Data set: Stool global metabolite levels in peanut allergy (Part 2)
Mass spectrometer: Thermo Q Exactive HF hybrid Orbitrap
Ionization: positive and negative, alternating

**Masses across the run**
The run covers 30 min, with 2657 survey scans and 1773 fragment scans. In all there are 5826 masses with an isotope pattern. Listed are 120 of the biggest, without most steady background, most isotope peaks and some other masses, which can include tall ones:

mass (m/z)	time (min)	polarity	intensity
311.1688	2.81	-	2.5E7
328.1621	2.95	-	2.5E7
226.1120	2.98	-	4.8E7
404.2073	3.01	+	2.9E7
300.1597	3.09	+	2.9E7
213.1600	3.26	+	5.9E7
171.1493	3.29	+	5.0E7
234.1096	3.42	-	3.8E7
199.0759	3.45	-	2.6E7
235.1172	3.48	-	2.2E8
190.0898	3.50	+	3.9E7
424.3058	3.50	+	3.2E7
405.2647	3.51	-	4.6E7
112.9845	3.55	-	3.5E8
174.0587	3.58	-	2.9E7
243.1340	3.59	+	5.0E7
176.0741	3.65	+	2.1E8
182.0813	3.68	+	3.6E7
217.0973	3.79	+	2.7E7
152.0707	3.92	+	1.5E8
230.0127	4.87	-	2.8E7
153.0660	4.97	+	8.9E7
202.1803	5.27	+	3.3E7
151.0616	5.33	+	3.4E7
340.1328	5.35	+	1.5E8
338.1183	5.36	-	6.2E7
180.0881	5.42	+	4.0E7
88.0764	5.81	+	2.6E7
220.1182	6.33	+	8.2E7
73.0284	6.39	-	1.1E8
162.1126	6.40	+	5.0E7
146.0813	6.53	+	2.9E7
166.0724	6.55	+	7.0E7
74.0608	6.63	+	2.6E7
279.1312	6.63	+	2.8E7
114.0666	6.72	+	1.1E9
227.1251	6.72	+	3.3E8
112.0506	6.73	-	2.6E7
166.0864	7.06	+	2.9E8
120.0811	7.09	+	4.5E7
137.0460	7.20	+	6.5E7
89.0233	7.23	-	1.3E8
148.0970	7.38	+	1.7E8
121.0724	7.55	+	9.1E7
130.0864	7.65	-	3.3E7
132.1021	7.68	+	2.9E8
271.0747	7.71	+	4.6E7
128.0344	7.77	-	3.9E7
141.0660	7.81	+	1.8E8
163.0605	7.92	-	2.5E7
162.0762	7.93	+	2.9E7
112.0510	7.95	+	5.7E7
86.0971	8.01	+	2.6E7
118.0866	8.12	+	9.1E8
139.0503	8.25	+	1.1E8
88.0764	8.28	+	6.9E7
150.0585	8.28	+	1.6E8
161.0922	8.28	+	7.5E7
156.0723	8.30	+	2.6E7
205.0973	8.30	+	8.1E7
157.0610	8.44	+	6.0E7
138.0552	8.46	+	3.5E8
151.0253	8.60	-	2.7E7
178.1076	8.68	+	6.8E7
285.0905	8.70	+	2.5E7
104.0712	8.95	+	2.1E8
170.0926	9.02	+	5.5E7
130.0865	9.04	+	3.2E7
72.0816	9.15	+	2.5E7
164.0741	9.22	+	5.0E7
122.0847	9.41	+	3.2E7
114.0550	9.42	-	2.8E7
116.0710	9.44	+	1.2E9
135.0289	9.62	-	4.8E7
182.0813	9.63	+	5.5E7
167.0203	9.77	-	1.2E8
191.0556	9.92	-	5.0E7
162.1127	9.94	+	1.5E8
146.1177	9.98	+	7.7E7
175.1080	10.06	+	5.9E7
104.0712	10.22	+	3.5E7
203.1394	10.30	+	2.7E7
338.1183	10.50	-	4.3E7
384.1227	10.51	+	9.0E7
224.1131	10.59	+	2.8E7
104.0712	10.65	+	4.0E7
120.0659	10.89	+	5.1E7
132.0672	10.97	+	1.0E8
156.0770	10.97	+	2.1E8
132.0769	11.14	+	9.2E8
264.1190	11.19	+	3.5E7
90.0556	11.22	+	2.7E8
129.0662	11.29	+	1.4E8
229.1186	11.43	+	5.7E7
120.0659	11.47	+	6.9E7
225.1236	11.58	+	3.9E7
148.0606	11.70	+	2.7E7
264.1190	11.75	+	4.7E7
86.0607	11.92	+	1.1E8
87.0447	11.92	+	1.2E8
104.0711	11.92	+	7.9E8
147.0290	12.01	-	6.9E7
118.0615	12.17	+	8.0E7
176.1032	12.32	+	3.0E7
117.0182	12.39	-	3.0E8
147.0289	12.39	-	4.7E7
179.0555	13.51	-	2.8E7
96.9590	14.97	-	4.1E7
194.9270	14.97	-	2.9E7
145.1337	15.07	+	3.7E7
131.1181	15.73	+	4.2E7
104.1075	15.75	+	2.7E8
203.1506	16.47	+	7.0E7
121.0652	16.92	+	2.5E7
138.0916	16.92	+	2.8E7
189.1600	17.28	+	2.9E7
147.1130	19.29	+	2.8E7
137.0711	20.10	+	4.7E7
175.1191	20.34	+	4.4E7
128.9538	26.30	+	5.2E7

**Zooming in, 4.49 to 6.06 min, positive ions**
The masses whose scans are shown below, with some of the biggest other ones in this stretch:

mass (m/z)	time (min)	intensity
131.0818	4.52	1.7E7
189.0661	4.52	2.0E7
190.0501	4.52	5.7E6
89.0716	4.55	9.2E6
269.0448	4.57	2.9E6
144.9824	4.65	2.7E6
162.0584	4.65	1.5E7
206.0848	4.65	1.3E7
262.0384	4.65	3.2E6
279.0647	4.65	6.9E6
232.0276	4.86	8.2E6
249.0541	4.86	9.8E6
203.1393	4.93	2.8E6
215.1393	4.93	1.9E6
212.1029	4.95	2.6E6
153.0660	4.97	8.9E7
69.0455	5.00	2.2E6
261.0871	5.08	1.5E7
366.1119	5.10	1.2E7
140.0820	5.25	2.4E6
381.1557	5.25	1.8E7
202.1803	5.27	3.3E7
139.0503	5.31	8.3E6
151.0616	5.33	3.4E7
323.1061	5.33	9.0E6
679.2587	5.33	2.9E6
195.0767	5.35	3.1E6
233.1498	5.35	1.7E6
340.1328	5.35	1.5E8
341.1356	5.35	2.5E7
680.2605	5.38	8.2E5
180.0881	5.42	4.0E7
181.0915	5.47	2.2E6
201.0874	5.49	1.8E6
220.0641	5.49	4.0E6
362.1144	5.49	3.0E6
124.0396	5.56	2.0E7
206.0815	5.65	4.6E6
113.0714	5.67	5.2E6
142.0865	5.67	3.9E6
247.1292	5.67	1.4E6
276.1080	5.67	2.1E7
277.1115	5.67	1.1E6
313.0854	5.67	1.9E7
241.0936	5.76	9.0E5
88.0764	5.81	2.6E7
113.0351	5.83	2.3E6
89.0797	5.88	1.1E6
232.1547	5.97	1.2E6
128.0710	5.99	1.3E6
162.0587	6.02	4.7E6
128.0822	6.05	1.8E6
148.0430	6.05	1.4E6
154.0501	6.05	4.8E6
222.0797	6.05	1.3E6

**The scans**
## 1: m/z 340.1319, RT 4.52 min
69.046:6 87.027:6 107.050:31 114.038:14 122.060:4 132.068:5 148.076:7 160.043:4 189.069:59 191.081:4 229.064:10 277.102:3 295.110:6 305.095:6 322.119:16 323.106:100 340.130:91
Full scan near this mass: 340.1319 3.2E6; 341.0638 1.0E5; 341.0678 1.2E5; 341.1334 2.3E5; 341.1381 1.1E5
Precursor loses NH3 to 323.106. Ranked ion formulas (unconfirmed): C15H22N3O4S+, score 0.63; C15H19FN3O5+, score 0.12. The first would be C15H21N3O4S as [M+H]+. Under C15H22N3O4S+: fragments: 323.106 C15H19N2O4S+, 305.095 C15H17N2O3S+, 295.110 C14H19N2O3S+, 229.064 C9H13N2O3S+, 189.069 C7H13N2O2S+, 160.043 C6H10NO2S+, 148.076 C9H10NO+, 114.038 C5H8NS+, 107.050 C7H7O+, 87.027 C4H7S+, 69.046 C3H5N2+.

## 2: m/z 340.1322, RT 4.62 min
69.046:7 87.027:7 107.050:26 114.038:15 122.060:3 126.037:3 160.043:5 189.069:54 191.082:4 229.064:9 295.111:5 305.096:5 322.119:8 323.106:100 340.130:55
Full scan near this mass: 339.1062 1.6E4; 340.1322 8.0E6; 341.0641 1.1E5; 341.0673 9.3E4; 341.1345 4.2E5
Tentatively CC1(C)SC(CNC(=O)C(N)c2ccc(O)cc2)NC1C(=O)O or a related isomer (C15H21N3O4S, [M+H]+). Confidence 0.52. Likely class: Carboxylic acids and derivatives.
Possible structures for C15H21N3O4S [M+H]+ (probability):
CC1(C)SC(CNC(=O)C(N)c2ccc(O)cc2)NC1C(=O)O 38%
none of these 62%
Fragment ions:
69.046 = C3H5N2+
87.027 = C4H7S+
107.050 = C7H7O+
114.038 = C5H8NS+
160.043 = C6H10NO2S+
189.069 = C7H13N2O2S+
229.064 = C9H13N2O3S+
295.111 = C14H19N2O3S+ (CH3NO lost)
305.096 = C15H17N2O3S+ (H2O + NH3 lost)
323.106 = C15H19N2O4S+ (NH3 lost)
340.130 = C15H22N3O4S+ (precursor)

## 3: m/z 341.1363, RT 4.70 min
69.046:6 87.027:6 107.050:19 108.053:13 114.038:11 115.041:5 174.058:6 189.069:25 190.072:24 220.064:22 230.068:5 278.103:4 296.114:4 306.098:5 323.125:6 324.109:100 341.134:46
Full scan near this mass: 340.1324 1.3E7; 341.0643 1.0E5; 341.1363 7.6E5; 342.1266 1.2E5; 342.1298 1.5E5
Best ion formula, uncertain: C15H21N2O7+. The call may need more than this one scan. Confidence 0.66.
Fragment ions:
69.046 = C3H5N2+
107.050 = C7H7O+
190.072 = C7H12NO5+
220.064 = C14H8N2O+•
230.068 = C9H12NO6+
306.098 = C15H16NO6+ (H2O + NH3 lost)
323.125 = C15H19N2O6+ (H2O lost)
324.109 = C15H18NO7+ (NH3 lost)
341.134 = C15H21N2O7+ (precursor)

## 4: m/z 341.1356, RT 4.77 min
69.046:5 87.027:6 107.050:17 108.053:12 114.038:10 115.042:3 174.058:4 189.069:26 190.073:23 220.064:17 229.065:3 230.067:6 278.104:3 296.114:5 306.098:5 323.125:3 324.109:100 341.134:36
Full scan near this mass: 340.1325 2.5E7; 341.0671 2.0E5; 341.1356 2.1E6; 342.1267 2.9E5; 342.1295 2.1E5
Best ion formula, uncertain: C15H21N2O7+. The call may need more than this one scan. Confidence 0.79.
Fragment ions:
69.046 = C3H5N2+
107.050 = C7H7O+
190.073 = C7H12NO5+
220.064 = C14H8N2O+•
230.067 = C9H12NO6+
296.114 = C14H18NO6+ (CH3NO lost)
306.098 = C15H16NO6+ (H2O + NH3 lost)
324.109 = C15H18NO7+ (NH3 lost)
341.134 = C15H21N2O7+ (precursor)

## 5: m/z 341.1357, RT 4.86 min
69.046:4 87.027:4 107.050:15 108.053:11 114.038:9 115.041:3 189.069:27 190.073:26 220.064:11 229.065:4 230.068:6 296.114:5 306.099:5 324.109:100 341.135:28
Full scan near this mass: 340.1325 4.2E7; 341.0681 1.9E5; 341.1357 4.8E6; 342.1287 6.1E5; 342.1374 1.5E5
Precursor loses NH3 to 324.109.

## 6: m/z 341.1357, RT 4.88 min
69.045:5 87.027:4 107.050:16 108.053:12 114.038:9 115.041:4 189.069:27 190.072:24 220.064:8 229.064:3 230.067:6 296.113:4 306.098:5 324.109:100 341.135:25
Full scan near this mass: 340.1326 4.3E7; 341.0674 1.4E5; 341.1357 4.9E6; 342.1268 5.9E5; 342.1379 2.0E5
Precursor loses NH3 to 324.109. Ranked ion formulas (unconfirmed): C16H25N2O2S2+, score 0.50.

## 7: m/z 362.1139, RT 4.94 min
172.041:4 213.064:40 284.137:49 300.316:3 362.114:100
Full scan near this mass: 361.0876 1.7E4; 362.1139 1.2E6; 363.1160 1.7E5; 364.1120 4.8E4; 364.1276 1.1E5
[M+Na]+ of C15H21N3O4S; best candidate, uncertain: CC1(C)SC(CNC(=O)C(N)c2ccc(O)cc2)NC1C(=O)O. Confidence 0.55.
Possible structures for C15H21N3O4S [M+Na]+ (probability):
CC1(C)SC(CNC(=O)C(N)c2ccc(O)cc2)NC1C(=O)O 55%
none of these 45%
Fragment ions:
213.064 = C10H10N2NaO2+
284.137 = C14H19N3NaO2+ (CH2O2S lost)
362.114 = C15H21N3NaO4S+ (precursor)

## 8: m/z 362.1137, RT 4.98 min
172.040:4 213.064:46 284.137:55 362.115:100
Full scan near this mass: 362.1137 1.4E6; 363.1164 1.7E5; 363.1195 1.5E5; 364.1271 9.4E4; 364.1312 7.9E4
[M+Na]+ of C15H21N3O4S; best candidate, uncertain: CC1(C)SC(CNC(=O)C(N)c2ccc(O)cc2)NC1C(=O)O. Confidence 0.55.
Possible structures for C15H21N3O4S [M+Na]+ (probability):
CC1(C)SC(CNC(=O)C(N)c2ccc(O)cc2)NC1C(=O)O 55%
none of these 45%
Fragment ions:
213.064 = C10H10N2NaO2+
284.137 = C14H19N3NaO2+ (CH2O2S lost)
362.115 = C15H21N3NaO4S+ (precursor)

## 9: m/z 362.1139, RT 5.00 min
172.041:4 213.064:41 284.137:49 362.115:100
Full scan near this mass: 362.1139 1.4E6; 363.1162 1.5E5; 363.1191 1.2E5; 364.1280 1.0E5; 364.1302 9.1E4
[M+Na]+ of C15H21N3O4S; best candidate, uncertain: CC1(C)SC(CNC(=O)C(N)c2ccc(O)cc2)NC1C(=O)O. Confidence 0.56.
Possible structures for C15H21N3O4S [M+Na]+ (probability):
CC1(C)SC(CNC(=O)C(N)c2ccc(O)cc2)NC1C(=O)O 56%
none of these 44%
Fragment ions:
213.064 = C10H10N2NaO2+
284.137 = C14H19N3NaO2+ (CH2O2S lost)
362.115 = C15H21N3NaO4S+ (precursor)

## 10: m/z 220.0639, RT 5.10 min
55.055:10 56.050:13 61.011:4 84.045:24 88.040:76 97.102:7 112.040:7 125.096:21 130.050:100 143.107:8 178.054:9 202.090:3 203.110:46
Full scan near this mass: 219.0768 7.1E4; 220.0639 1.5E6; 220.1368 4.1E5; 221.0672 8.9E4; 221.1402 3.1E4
Ion C8H14NO4S+, likely [M+H]+ of C8H13NO4S; structure open. Confidence 0.92. Likely class: Carboxylic acids and derivatives.
Fragment ions:
55.055 = C4H7+
56.050 = C3H6N+
61.011 = C2H5S+
84.045 = C4H6NO+
88.040 = C3H6NO2+
97.102 = C7H13+
112.040 = C5H6NO2+
125.096 = C8H13O+ (HNO3S lost)
130.050 = C5H8NO3+ (C3H6OS lost)
178.054 = C6H12NO3S+ (C2H2O lost)

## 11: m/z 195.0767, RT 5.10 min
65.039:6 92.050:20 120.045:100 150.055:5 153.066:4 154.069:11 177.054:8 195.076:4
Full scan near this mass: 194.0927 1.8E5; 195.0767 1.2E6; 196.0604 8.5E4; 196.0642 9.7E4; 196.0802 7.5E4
[M+H]+ of C9H10N2O3; best candidate, uncertain: 4-Aminohippuric acid, Nc1ccc(C(=O)NCC(=O)O)cc1. Confidence 0.68.
Possible structures for C9H10N2O3 [M+H]+ (probability):
4-Aminohippuric acid, Nc1ccc(C(=O)NCC(=O)O)cc1 68%
2-Aminohippuric acid, Nc1ccccc1C(=O)NCC(=O)O 3%
none of these 29%
Fragment ions:
65.039 = C5H5+
92.050 = C6H6N+
120.045 = C7H6NO+ (C2H5NO2 lost)
150.055 = C8H8NO2+ (CH3NO lost)
153.066 = C7H9N2O2+ (C2H2O lost)
195.076 = C9H11N2O3+ (precursor)

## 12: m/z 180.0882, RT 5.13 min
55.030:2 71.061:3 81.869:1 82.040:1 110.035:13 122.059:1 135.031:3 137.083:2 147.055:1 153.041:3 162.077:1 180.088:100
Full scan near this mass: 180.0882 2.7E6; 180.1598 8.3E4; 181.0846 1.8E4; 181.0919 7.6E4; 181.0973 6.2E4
[M+H]+ of C7H9N5O; best candidate, uncertain: CN(C)c1nc2nc[nH]c2c(=O)[nH]1. Confidence 0.63. Likely class: Imidazopyrimidines.
Possible structures for C7H9N5O [M+H]+ (probability):
CN(C)c1nc2nc[nH]c2c(=O)[nH]1 63%
none of these 37%
Fragment ions:
55.030 = C2H3N2+
71.061 = C3H7N2+
82.040 = C3H4N3+ (C4H6N2O lost)
110.035 = C4H4N3O+ (C3H6N2 lost)
135.031 = C5H3N4O+ (C2H7N lost)
137.083 = C6H9N4+ (HNCO lost)
162.077 = C7H8N5+ (H2O lost)
180.088 = C7H10N5O+ (precursor)

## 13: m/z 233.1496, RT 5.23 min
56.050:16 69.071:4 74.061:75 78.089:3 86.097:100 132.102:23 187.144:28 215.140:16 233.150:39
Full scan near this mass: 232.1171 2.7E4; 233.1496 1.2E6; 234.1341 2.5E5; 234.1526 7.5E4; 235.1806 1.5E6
Ion C10H21N2O4+, likely [M+H]+ of C10H20N2O4; structure open. Confidence 0.97. Likely class: Carboxylic acids and derivatives.
Fragment ions:
56.050 = C3H6N+
74.061 = C3H8NO+
86.097 = C5H12N+
132.102 = C6H14NO2+
187.144 = C9H19N2O2+ (CH2O2 lost)
215.140 = C10H19N2O3+ (H2O lost)
233.150 = C10H21N2O4+ (precursor)

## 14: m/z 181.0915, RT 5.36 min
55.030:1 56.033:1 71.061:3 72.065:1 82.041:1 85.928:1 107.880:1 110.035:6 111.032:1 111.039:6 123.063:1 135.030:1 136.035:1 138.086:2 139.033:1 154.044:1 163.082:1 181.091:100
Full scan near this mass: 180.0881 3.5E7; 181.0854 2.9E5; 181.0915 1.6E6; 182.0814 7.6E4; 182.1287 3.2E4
Composition C7H10N5O+; not identified further. The selected precursor is its M+1 isotope peak.

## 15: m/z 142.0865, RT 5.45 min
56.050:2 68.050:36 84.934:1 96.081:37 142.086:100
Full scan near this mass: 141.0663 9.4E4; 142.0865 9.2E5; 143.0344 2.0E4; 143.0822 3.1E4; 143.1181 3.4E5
Composition C7H12NO2+; not identified further. Another ion of the same compound would help confirm this. Confidence 0.91.
Fragment ions:
56.050 = C3H6N+ (C4H6O2 lost)
68.050 = C4H6N+ (C3H6O2 lost)
96.081 = C6H10N+ (CH2O2 lost)
142.086 = C7H12NO2+ (precursor)

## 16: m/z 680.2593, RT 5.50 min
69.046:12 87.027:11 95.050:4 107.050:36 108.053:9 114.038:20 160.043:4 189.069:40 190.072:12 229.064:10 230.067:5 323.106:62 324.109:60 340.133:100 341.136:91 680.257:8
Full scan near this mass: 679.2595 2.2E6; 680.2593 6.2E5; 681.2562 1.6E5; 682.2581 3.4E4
Best ion formula, uncertain: C30H43N6O8S2+. The selected precursor is its M+1 isotope peak. Confidence 0.88.

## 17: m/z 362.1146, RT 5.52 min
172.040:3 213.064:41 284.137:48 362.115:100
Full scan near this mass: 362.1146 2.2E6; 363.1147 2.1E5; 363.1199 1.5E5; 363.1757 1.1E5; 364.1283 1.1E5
[M+Na]+ of C15H21N3O4S; best candidate, uncertain: CC1(C)SC(CNC(=O)C(N)c2ccc(O)cc2)NC1C(=O)O. Confidence 0.56.
Possible structures for C15H21N3O4S [M+Na]+ (probability):
CC1(C)SC(CNC(=O)C(N)c2ccc(O)cc2)NC1C(=O)O 56%
none of these 44%
Fragment ions:
213.064 = C10H10N2NaO2+
284.137 = C14H19N3NaO2+ (CH2O2S lost)
362.115 = C15H21N3NaO4S+ (precursor)

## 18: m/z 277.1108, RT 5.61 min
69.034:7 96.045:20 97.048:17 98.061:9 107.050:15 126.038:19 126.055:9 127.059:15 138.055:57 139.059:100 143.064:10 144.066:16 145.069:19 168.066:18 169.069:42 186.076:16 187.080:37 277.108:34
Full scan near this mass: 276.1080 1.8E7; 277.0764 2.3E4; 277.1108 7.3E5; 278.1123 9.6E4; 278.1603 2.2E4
Best ion formula, uncertain: C11H18NO7+. The selected precursor is its M+1 isotope peak.

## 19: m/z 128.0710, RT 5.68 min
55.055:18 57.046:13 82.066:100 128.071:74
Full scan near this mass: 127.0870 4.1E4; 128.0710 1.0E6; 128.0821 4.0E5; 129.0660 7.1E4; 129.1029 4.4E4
Composition C6H10NO2+; not identified further. Confidence 1.00.
Possible structures (probability):
O=C(O)C1=NCCCC1 as [M+H]+ 16%
Isoguvacine, O=C(O)C1=CCNCC1 as [M+H]+ 7%
O=C(O)C1CCC(O)CN1 as [M+H-H2O]+ 4%
4-Methylene-proline, C=C1CNC(C(=O)O)C1 as [M+H]+ 4%
none of these 69%
Fragment ions:
55.055 = C4H7+ (C2H3NO2 lost)
82.066 = C5H8N+ (CH2O2 lost)
128.071 = C6H10NO2+ (precursor)

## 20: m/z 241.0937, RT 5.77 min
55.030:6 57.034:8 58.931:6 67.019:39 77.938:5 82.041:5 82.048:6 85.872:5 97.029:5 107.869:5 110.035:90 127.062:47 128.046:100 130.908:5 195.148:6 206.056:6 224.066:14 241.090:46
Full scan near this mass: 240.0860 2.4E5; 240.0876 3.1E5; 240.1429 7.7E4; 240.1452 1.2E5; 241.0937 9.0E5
Composition C9H13N4O4+; not identified further. Confidence 1.00.
Fragment ions:
55.030 = C2H3N2+
57.034 = C3H5O+
67.019 = C4H3O+
82.041 = C3H4N3+
97.029 = C5H5O2+
110.035 = C4H4N3O+
127.062 = C4H7N4O+
128.046 = C4H6N3O2+
206.056 = C9H8N3O3+ (H2O + NH3 lost)
224.066 = C9H10N3O4+ (NH3 lost)

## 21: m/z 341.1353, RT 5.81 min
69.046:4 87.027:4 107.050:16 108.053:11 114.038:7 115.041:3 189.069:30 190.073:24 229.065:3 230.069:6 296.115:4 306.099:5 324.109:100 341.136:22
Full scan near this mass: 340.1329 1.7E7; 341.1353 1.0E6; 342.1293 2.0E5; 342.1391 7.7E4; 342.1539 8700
Precursor loses NH3 to 324.109. Ranked ion formulas (unconfirmed): C16H25N2O2S2+, score 0.64. The first would be C16H24N2O2S2 as [M+H]+. Under C16H25N2O2S2+: assigned ions: 324.109 C16H22NO2S2+, 306.099 C16H20NOS2+, 296.115 C15H22NOS2+, 230.069 C10H16NOS2+, 190.073 C8H16NS2+, 189.069 C7H13N2O2S+, 114.038 C5H8NS+, 107.050 C7H7O+.

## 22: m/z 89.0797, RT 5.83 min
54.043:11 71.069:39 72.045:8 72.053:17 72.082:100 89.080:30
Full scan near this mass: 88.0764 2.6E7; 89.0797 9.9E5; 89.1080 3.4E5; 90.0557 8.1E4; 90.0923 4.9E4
Precursor loses NH3 to 72.053, H2O to 71.069, H2O + NH3 to 54.043.

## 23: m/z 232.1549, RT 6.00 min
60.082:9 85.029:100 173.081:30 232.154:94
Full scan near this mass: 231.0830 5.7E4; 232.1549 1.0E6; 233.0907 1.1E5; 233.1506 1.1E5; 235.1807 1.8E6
Level 3: CAR 4:0 | C11H21NO4 | [M+H]+.
Fragment ions:
60.082 = C3H10N+
85.029 = C4H5O2+
173.081 = C8H13O4+ (C3H9N lost)
232.154 = C11H22NO4+ (precursor)

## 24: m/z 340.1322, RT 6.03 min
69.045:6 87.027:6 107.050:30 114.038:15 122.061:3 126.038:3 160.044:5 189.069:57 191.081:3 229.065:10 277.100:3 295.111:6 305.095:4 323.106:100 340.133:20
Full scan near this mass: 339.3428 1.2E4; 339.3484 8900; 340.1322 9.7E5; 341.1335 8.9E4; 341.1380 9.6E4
Tentatively CC1(C)SC(CNC(=O)C(N)c2ccc(O)cc2)NC1C(=O)O or a related isomer (C15H21N3O4S, [M+H]+). Confidence 0.52.
Possible structures for C15H21N3O4S [M+H]+ (probability):
CC1(C)SC(CNC(=O)C(N)c2ccc(O)cc2)NC1C(=O)O 39%
none of these 61%
Fragment ions:
69.045 = C3H5N2+
87.027 = C4H7S+
107.050 = C7H7O+
114.038 = C5H8NS+
160.044 = C6H10NO2S+
189.069 = C7H13N2O2S+
229.065 = C9H13N2O3S+
295.111 = C14H19N2O3S+ (CH3NO lost)
323.106 = C15H19N2O4S+ (NH3 lost)
340.133 = C15H22N3O4S+ (precursor)

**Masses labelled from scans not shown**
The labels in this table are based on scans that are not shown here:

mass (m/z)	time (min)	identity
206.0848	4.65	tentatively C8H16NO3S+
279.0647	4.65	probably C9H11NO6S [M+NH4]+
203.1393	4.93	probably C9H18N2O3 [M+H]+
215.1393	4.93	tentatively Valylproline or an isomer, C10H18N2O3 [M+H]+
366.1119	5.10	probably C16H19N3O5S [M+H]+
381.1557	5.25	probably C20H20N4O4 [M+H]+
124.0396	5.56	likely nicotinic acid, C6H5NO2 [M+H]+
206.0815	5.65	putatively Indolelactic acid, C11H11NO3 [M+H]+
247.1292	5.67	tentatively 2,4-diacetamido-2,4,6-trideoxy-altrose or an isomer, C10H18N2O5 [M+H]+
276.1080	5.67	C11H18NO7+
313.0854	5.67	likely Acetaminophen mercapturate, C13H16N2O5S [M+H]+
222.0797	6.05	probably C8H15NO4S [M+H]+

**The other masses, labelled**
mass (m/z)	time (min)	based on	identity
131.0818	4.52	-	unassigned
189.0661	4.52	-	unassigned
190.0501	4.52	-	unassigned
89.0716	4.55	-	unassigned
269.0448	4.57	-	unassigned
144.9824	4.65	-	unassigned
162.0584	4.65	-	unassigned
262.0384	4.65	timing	probably [M+H]+ of the molecule that gives 279.0647 (C9H11NO6S)
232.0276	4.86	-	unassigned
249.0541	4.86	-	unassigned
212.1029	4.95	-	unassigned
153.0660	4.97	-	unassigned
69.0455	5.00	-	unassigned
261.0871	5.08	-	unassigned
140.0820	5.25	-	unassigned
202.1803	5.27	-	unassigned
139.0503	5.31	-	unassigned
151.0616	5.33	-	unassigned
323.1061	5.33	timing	probably [M+H-NH3]+ of the molecule that gives 340.1328 (tentatively CC1(C)SC(CNC(=O)C(N)c2ccc(O)cc2)NC1C(=O)O or an isomer)
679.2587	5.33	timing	probably [2M+H]+ of the molecule that gives 340.1328 (tentatively CC1(C)SC(CNC(=O)C(N)c2ccc(O)cc2)NC1C(=O)O or an isomer)
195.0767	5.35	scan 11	tentatively 4-Aminohippuric acid, C9H10N2O3 [M+H]+
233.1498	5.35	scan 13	probably C10H20N2O4 [M+H]+
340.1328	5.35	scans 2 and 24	tentatively CC1(C)SC(CNC(=O)C(N)c2ccc(O)cc2)NC1C(=O)O or an isomer, C15H21N3O4S [M+H]+
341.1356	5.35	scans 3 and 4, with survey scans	probably an isotope peak of 340.1328, and not the ion that its scan alone suggests
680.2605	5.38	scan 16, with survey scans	probably an isotope peak of 679.2587
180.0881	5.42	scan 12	tentatively CN(C)c1nc2nc[nH]c2c(=O)[nH]1, C7H9N5O [M+H]+
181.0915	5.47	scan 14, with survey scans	probably an isotope peak of 180.0881
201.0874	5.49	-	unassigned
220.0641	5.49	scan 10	probably C8H13NO4S [M+H]+
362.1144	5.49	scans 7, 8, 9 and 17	tentatively CC1(C)SC(CNC(=O)C(N)c2ccc(O)cc2)NC1C(=O)O, C15H21N3O4S [M+Na]+
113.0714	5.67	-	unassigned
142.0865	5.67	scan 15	probably C7H12NO2+
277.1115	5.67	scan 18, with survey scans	probably an isotope peak of 276.1080
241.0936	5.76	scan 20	C9H13N4O4+
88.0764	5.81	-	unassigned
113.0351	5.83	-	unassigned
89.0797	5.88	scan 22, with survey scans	probably an isotope peak of 88.0764
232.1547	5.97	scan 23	CAR 4:0, C11H21NO4 [M+H]+
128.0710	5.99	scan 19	C6H10NO2+
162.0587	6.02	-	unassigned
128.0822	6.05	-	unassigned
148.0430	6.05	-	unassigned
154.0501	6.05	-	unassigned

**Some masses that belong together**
- At 4.65 min, 2 masses probably come from one molecule, C9H11NO6S: 279.0647 [M+NH4]+ and 262.0384 [M+H]+.
- At 5.35 min, 3 masses probably come from one molecule, tentatively CC1(C)SC(CNC(=O)C(N)c2ccc(O)cc2)NC1C(=O)O or an isomer (C15H21N3O4S): 340.1328 [M+H]+, 679.2587 [2M+H]+ and 323.1061 [M+H-NH3]+.